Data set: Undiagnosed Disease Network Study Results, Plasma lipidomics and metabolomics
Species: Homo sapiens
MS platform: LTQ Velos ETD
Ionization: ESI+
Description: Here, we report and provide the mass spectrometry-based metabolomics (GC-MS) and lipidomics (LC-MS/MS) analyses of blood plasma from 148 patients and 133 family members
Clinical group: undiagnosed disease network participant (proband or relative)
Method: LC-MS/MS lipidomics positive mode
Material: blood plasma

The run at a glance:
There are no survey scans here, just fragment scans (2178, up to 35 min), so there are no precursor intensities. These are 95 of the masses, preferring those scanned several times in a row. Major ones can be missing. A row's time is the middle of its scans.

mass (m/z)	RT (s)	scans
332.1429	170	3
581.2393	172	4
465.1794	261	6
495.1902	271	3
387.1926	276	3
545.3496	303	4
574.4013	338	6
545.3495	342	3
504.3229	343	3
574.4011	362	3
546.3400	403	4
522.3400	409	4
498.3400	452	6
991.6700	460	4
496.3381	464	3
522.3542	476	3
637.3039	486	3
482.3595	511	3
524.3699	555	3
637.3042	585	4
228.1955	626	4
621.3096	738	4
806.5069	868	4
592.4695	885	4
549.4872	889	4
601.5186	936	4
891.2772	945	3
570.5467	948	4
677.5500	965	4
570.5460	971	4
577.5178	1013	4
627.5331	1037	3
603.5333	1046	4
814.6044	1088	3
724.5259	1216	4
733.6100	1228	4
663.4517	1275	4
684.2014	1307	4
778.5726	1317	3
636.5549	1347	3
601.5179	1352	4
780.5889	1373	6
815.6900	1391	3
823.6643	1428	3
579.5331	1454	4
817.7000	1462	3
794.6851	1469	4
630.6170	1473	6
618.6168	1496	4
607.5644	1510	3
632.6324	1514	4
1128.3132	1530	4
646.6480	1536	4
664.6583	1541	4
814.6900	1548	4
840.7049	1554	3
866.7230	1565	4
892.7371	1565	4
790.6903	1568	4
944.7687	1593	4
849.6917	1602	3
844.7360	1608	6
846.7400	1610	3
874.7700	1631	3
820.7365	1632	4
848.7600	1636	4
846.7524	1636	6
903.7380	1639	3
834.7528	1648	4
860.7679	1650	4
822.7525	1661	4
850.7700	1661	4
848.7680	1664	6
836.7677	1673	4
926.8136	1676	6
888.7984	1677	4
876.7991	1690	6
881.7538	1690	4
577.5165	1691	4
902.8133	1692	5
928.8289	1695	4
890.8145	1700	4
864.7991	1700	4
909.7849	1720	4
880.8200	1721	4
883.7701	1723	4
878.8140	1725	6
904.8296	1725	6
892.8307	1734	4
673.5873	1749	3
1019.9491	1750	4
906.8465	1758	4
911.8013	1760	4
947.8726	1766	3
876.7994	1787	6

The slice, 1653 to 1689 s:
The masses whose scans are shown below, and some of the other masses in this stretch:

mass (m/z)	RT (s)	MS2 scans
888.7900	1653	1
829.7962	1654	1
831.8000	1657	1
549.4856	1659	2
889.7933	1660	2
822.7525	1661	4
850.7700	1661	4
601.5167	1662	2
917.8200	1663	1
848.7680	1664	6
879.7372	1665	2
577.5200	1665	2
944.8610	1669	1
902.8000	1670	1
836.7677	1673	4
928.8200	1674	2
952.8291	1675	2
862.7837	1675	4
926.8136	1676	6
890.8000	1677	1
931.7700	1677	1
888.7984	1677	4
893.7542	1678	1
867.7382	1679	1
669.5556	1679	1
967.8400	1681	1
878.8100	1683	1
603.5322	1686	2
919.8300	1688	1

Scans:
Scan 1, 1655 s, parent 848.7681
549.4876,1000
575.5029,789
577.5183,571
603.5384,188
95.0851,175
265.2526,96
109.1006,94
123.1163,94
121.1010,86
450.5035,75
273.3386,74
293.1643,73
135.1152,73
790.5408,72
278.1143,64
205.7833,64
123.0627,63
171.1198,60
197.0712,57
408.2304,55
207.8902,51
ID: triacylglycerol; TG 50:2; C53H98O6; [M+NH4]+.
Peaks:
m/z 95.0851 C7H11+
m/z 109.1006 C8H13+
m/z 121.1010 C9H13+
m/z 123.1163 C9H15+
m/z 265.2526 C18H33O+
m/z 450.5035 C31H64N+
m/z 549.4876 C35H65O4+
m/z 575.5029 C37H67O4+
m/z 577.5183 C37H69O4+

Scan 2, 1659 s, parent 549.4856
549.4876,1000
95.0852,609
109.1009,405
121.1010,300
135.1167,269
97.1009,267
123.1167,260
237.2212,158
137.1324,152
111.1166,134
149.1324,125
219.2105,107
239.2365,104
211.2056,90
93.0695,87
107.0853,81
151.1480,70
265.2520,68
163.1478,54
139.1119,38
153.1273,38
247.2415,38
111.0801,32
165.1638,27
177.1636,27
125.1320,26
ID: Ion formula C35H65O4+; adduct and structure open. (p = 0.99).
Peaks:
m/z 93.0695 C7H9+
m/z 95.0852 C7H11+
m/z 97.1009 C7H13+
m/z 107.0853 C8H11+
m/z 109.1009 C8H13+
m/z 111.0801 C7H11O+
m/z 111.1166 C8H15+
m/z 121.1010 C9H13+
m/z 123.1167 C9H15+
m/z 125.1320 C9H17+
m/z 135.1167 C10H15+
m/z 137.1324 C10H17+
m/z 139.1119 C9H15O+
m/z 149.1324 C11H17+
m/z 151.1480 C11H19+
m/z 153.1273 C10H17O+
m/z 163.1478 C12H19+
m/z 165.1638 C12H21+
m/z 177.1636 C13H21+
m/z 211.2056 C14H27O+
m/z 219.2105 C16H27+
m/z 237.2212 C16H29O+
m/z 239.2365 C16H31O+
m/z 247.2415 C18H31+
m/z 265.2520 C18H33O+
m/z 549.4876 C35H65O4+ (precursor)

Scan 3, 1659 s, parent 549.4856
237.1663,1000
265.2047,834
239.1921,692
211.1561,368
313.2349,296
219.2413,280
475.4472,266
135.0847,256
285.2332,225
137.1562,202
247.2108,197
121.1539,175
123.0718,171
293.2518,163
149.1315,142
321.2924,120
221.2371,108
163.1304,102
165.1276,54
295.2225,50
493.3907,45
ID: Ion formula C35H65O4+; adduct and structure open. A better scan would help confirm this. Some main peaks are unassigned, so the spectrum may be mixed.

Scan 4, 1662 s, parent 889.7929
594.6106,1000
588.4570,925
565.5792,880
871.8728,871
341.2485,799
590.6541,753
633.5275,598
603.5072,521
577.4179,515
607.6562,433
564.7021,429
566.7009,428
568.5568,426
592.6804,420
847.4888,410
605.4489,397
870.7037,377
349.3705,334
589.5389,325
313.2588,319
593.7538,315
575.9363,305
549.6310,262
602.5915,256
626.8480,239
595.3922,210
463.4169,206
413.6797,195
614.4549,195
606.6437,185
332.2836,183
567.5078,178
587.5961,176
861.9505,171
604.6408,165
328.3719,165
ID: Best ion formula, uncertain: C55H105N2O6+. Another ion of the same compound would help confirm this.

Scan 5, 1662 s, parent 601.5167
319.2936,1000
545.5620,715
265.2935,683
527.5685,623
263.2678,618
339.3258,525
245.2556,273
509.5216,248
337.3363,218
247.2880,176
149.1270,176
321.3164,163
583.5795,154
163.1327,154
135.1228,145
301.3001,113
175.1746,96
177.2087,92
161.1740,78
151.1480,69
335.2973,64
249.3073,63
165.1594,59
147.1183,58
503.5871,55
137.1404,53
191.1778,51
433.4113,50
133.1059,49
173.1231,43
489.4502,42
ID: Best ion formula, uncertain: C39H69O4+. A better scan would help confirm this. Some main peaks are unassigned, so the spectrum may be mixed.

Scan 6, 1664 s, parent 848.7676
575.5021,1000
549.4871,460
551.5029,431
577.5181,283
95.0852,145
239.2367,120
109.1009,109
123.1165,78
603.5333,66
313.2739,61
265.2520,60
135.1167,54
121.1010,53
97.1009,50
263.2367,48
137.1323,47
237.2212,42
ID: Lipid: TG 50:2 (C53H98O6, [M+NH4]+). Only the total of carbons and double bonds is known.
Peaks:
m/z 95.0852 C7H11+
m/z 97.1009 C7H13+
m/z 109.1009 C8H13+
m/z 121.1010 C9H13+
m/z 123.1165 C9H15+
m/z 135.1167 C10H15+
m/z 137.1323 C10H17+
m/z 237.2212 C16H29O+
m/z 239.2367 C16H31O+
m/z 263.2367 C18H31O+
m/z 265.2520 C18H33O+
m/z 313.2739 C19H37O3+
m/z 549.4871 C35H65O4+
m/z 551.5029 C35H67O4+
m/z 575.5021 C37H67O4+
m/z 577.5181 C37H69O4+
m/z 603.5333 C39H71O4+

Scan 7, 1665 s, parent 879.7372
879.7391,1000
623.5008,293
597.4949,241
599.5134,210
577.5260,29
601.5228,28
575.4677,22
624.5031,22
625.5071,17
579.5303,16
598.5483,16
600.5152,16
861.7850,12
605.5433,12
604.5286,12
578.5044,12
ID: Ion formula C55H100NaO6+; adduct and structure open. A better scan would help confirm this.

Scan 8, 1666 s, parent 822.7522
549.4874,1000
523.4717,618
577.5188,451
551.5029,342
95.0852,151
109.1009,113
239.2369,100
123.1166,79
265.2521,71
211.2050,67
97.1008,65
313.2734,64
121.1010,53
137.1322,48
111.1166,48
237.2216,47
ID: [M+NH4]+ of TG 48:1, C51H96O6 (rule-based lipid annotation). Sum composition; the individual chains are not resolved.
Peaks:
m/z 95.0852 C7H11+
m/z 97.1008 C7H13+
m/z 109.1009 C8H13+
m/z 111.1166 C8H15+
m/z 121.1010 C9H13+
m/z 123.1166 C9H15+
m/z 137.1322 C10H17+
m/z 211.2050 C14H27O+
m/z 237.2216 C16H29O+
m/z 239.2369 C16H31O+
m/z 265.2521 C18H33O+
m/z 313.2734 C19H37O3+
m/z 523.4717 C33H63O4+
m/z 549.4874 C35H65O4+
m/z 551.5029 C35H67O4+
m/z 577.5188 C37H69O4+

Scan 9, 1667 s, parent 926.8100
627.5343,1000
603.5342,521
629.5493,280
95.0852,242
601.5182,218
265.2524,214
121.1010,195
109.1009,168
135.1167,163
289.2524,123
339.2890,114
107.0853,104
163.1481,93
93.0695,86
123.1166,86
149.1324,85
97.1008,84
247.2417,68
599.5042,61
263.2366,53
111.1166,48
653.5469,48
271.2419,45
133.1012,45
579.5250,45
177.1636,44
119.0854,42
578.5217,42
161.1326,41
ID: Best ion formula, uncertain: C59H108NO6+.
Peaks:
m/z 93.0695 C7H9+
m/z 95.0852 C7H11+
m/z 97.1008 C7H13+
m/z 107.0853 C8H11+
m/z 109.1009 C8H13+
m/z 111.1166 C8H15+
m/z 119.0854 C9H11+
m/z 121.1010 C9H13+
m/z 123.1166 C9H15+
m/z 133.1012 C10H13+
m/z 135.1167 C10H15+
m/z 149.1324 C11H17+
m/z 161.1326 C12H17+
m/z 163.1481 C12H19+
m/z 177.1636 C13H21+
m/z 247.2417 C18H31+
m/z 263.2366 C18H31O+
m/z 265.2524 C18H33O+
m/z 271.2419 C20H31+
m/z 289.2524 C20H33O+
m/z 339.2890 C21H39O3+
m/z 599.5042 C39H67O4+
m/z 601.5182 C39H69O4+
m/z 603.5342 C39H71O4+
m/z 627.5343 C41H71O4+
m/z 629.5493 C41H73O4+

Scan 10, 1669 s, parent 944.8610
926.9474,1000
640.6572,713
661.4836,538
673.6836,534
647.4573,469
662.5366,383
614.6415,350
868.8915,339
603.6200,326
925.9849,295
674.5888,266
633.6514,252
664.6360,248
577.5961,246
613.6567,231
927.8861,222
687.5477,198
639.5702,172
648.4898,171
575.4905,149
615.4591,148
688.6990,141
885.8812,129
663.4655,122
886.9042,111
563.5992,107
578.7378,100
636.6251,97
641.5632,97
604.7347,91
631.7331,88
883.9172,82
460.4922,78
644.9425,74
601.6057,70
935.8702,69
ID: Best ion formula, uncertain: C60H114NO6+.

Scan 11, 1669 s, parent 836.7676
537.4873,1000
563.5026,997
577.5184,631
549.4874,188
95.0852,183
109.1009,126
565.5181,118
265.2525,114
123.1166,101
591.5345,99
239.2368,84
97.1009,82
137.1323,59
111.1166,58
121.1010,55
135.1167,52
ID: [M+NH4]+ of TG 49:1, C52H98O6 (rule-based lipid annotation). Only the total of carbons and double bonds is known.
Peaks:
m/z 95.0852 C7H11+
m/z 97.1009 C7H13+
m/z 109.1009 C8H13+
m/z 111.1166 C8H15+
m/z 121.1010 C9H13+
m/z 123.1166 C9H15+
m/z 135.1167 C10H15+
m/z 137.1323 C10H17+
m/z 239.2368 C16H31O+
m/z 265.2525 C18H33O+
m/z 537.4873 C34H65O4+
m/z 549.4874 C35H65O4+
m/z 563.5026 C36H67O4+
m/z 565.5181 C36H69O4+
m/z 577.5184 C37H69O4+
m/z 591.5345 C38H71O4+

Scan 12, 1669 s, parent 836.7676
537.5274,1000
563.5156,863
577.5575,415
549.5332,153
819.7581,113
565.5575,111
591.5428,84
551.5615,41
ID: Best ion formula, uncertain: C52H102NO6+. A better scan would help confirm this.

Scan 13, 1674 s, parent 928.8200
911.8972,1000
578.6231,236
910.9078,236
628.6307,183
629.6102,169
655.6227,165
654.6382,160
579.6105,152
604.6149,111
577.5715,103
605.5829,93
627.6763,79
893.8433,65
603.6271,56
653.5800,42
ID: Best ion formula, uncertain: C59H108NO6+. What was isolated is the M+2 isotope of that ion.

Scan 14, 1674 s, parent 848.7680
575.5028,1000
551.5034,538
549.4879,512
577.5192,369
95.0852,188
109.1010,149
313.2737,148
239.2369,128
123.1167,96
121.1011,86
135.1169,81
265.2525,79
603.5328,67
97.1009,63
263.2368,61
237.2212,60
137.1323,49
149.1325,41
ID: Lipid: TG 50:2 (C53H98O6, [M+NH4]+). Only the total of carbons and double bonds is known.
Peaks:
m/z 95.0852 C7H11+
m/z 97.1009 C7H13+
m/z 109.1010 C8H13+
m/z 121.1011 C9H13+
m/z 123.1167 C9H15+
m/z 135.1169 C10H15+
m/z 137.1323 C10H17+
m/z 149.1325 C11H17+
m/z 237.2212 C16H29O+
m/z 239.2369 C16H31O+
m/z 263.2368 C18H31O+
m/z 265.2525 C18H33O+
m/z 313.2737 C19H37O3+
m/z 549.4879 C35H65O4+
m/z 551.5034 C35H67O4+
m/z 575.5028 C37H67O4+
m/z 577.5192 C37H69O4+
m/z 603.5328 C39H71O4+

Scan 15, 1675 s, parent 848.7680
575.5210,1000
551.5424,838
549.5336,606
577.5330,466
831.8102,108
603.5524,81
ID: Best ion formula, uncertain: C53H102NO6+.

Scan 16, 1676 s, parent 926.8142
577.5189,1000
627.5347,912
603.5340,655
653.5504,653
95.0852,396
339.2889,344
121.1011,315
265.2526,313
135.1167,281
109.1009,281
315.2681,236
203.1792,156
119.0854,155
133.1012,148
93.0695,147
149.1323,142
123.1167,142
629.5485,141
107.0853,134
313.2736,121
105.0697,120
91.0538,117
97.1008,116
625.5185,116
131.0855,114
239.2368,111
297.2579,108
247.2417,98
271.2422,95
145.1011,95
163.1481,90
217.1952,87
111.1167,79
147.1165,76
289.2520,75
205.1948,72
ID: Level 3: TG 56:5 | C59H104O6 | [M+NH4]+.
Peaks:
m/z 91.0538 C7H7+
m/z 93.0695 C7H9+
m/z 95.0852 C7H11+
m/z 97.1008 C7H13+
m/z 105.0697 C8H9+
m/z 107.0853 C8H11+
m/z 109.1009 C8H13+
m/z 111.1167 C8H15+
m/z 119.0854 C9H11+
m/z 121.1011 C9H13+
m/z 123.1167 C9H15+
m/z 131.0855 C10H11+
m/z 133.1012 C10H13+
m/z 135.1167 C10H15+
m/z 145.1011 C11H13+
m/z 147.1165 C11H15+
m/z 149.1323 C11H17+
m/z 163.1481 C12H19+
m/z 203.1792 C15H23+
m/z 205.1948 C15H25+
m/z 217.1952 C16H25+
m/z 239.2368 C16H31O+
m/z 247.2417 C18H31+
m/z 265.2526 C18H33O+
m/z 271.2422 C20H31+
m/z 289.2520 C20H33O+
m/z 297.2579 C22H33+
m/z 313.2736 C19H37O3+
m/z 315.2681 C22H35O+
m/z 339.2889 C21H39O3+
m/z 577.5189 C37H69O4+
m/z 603.5340 C39H71O4+
m/z 625.5185 C41H69O4+
m/z 627.5347 C41H71O4+
m/z 629.5485 C41H73O4+
m/z 653.5504 C43H73O4+

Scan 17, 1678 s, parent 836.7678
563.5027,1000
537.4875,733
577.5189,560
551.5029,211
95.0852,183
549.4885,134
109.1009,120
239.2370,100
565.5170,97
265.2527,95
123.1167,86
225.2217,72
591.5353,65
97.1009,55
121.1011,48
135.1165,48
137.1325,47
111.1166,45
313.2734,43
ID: Level 3: TG 49:1 | C52H98O6 | [M+NH4]+.
Peaks:
m/z 95.0852 C7H11+
m/z 97.1009 C7H13+
m/z 109.1009 C8H13+
m/z 111.1166 C8H15+
m/z 121.1011 C9H13+
m/z 123.1167 C9H15+
m/z 135.1165 C10H15+
m/z 137.1325 C10H17+
m/z 225.2217 C15H29O+
m/z 239.2370 C16H31O+
m/z 265.2527 C18H33O+
m/z 313.2734 C19H37O3+
m/z 537.4875 C34H65O4+
m/z 549.4885 C35H65O4+
m/z 551.5029 C35H67O4+
m/z 563.5027 C36H67O4+
m/z 565.5170 C36H69O4+
m/z 577.5189 C37H69O4+
m/z 591.5353 C38H71O4+

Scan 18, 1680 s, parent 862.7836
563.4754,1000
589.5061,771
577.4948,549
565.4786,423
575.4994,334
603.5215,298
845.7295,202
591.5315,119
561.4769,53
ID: Ion formula C54H104NO6+; adduct and structure open. A better scan would help confirm this.

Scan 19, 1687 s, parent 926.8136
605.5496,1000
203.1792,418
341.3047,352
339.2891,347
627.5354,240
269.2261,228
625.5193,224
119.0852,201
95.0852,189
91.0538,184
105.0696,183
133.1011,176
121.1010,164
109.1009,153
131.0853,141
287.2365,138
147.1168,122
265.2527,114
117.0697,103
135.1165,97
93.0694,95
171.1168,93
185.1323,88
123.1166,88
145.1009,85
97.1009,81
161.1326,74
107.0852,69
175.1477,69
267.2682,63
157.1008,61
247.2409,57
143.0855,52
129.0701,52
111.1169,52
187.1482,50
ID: Lipid: TG 56:5 (C59H104O6, [M+NH4]+).
Peaks:
m/z 91.0538 C7H7+
m/z 93.0694 C7H9+
m/z 95.0852 C7H11+
m/z 97.1009 C7H13+
m/z 105.0696 C8H9+
m/z 107.0852 C8H11+
m/z 109.1009 C8H13+
m/z 111.1169 C8H15+
m/z 117.0697 C9H9+
m/z 119.0852 C9H11+
m/z 121.1010 C9H13+
m/z 123.1166 C9H15+
m/z 129.0701 C10H9+
m/z 131.0853 C10H11+
m/z 133.1011 C10H13+
m/z 135.1165 C10H15+
m/z 143.0855 C11H11+
m/z 145.1009 C11H13+
m/z 147.1168 C11H15+
m/z 157.1008 C12H13+
m/z 161.1326 C12H17+
m/z 171.1168 C13H15+
m/z 175.1477 C13H19+
m/z 185.1323 C14H17+
m/z 187.1482 C14H19+
m/z 203.1792 C15H23+
m/z 247.2409 C18H31+
m/z 265.2527 C18H33O+
m/z 267.2682 C18H35O+
m/z 269.2261 C20H29+
m/z 287.2365 C20H31O+
m/z 339.2891 C21H39O3+
m/z 341.3047 C21H41O3+
m/z 605.5496 C39H73O4+
m/z 625.5193 C41H69O4+
m/z 627.5354 C41H71O4+

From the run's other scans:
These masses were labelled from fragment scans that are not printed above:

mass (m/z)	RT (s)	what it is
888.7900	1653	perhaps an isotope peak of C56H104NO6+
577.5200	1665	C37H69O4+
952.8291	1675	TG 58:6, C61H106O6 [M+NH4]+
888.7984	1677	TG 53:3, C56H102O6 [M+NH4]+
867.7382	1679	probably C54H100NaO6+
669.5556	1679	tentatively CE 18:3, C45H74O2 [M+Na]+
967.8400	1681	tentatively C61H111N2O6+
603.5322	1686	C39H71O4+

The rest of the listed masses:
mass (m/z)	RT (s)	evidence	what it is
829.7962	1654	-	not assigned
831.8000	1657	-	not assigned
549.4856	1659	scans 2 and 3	C35H65O4+
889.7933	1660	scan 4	tentatively C55H105N2O6+
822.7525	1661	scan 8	TG 48:1, C51H96O6 [M+NH4]+
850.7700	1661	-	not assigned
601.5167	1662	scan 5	tentatively C39H69O4+ (the spectrum may be mixed)
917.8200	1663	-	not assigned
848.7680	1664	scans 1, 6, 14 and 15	TG 50:2, C53H98O6 [M+NH4]+
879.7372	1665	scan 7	probably C55H100NaO6+
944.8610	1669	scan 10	tentatively C60H114NO6+
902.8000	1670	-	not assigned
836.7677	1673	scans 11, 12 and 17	TG 49:1, C52H98O6 [M+NH4]+
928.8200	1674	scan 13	perhaps an isotope peak of C59H108NO6+
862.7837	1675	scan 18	probably C54H104NO6+
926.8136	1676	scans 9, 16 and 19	TG 56:5, C59H104O6 [M+NH4]+
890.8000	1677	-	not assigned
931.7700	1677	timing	probably [M+Na]+ of the molecule that gives 926.8136 (TG 56:5)
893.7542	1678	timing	probably [M+Na]+ of the molecule that gives 888.7984 (TG 53:3)
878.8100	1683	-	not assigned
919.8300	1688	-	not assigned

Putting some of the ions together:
- At 1676 s, 2 masses probably come from one molecule, TG 56:5 (C59H104O6): 926.8136 [M+NH4]+ and 931.7700 [M+Na]+.
- At 1677 s, 2 masses probably come from one molecule, TG 53:3 (C56H102O6): 888.7984 [M+NH4]+ and 893.7542 [M+Na]+.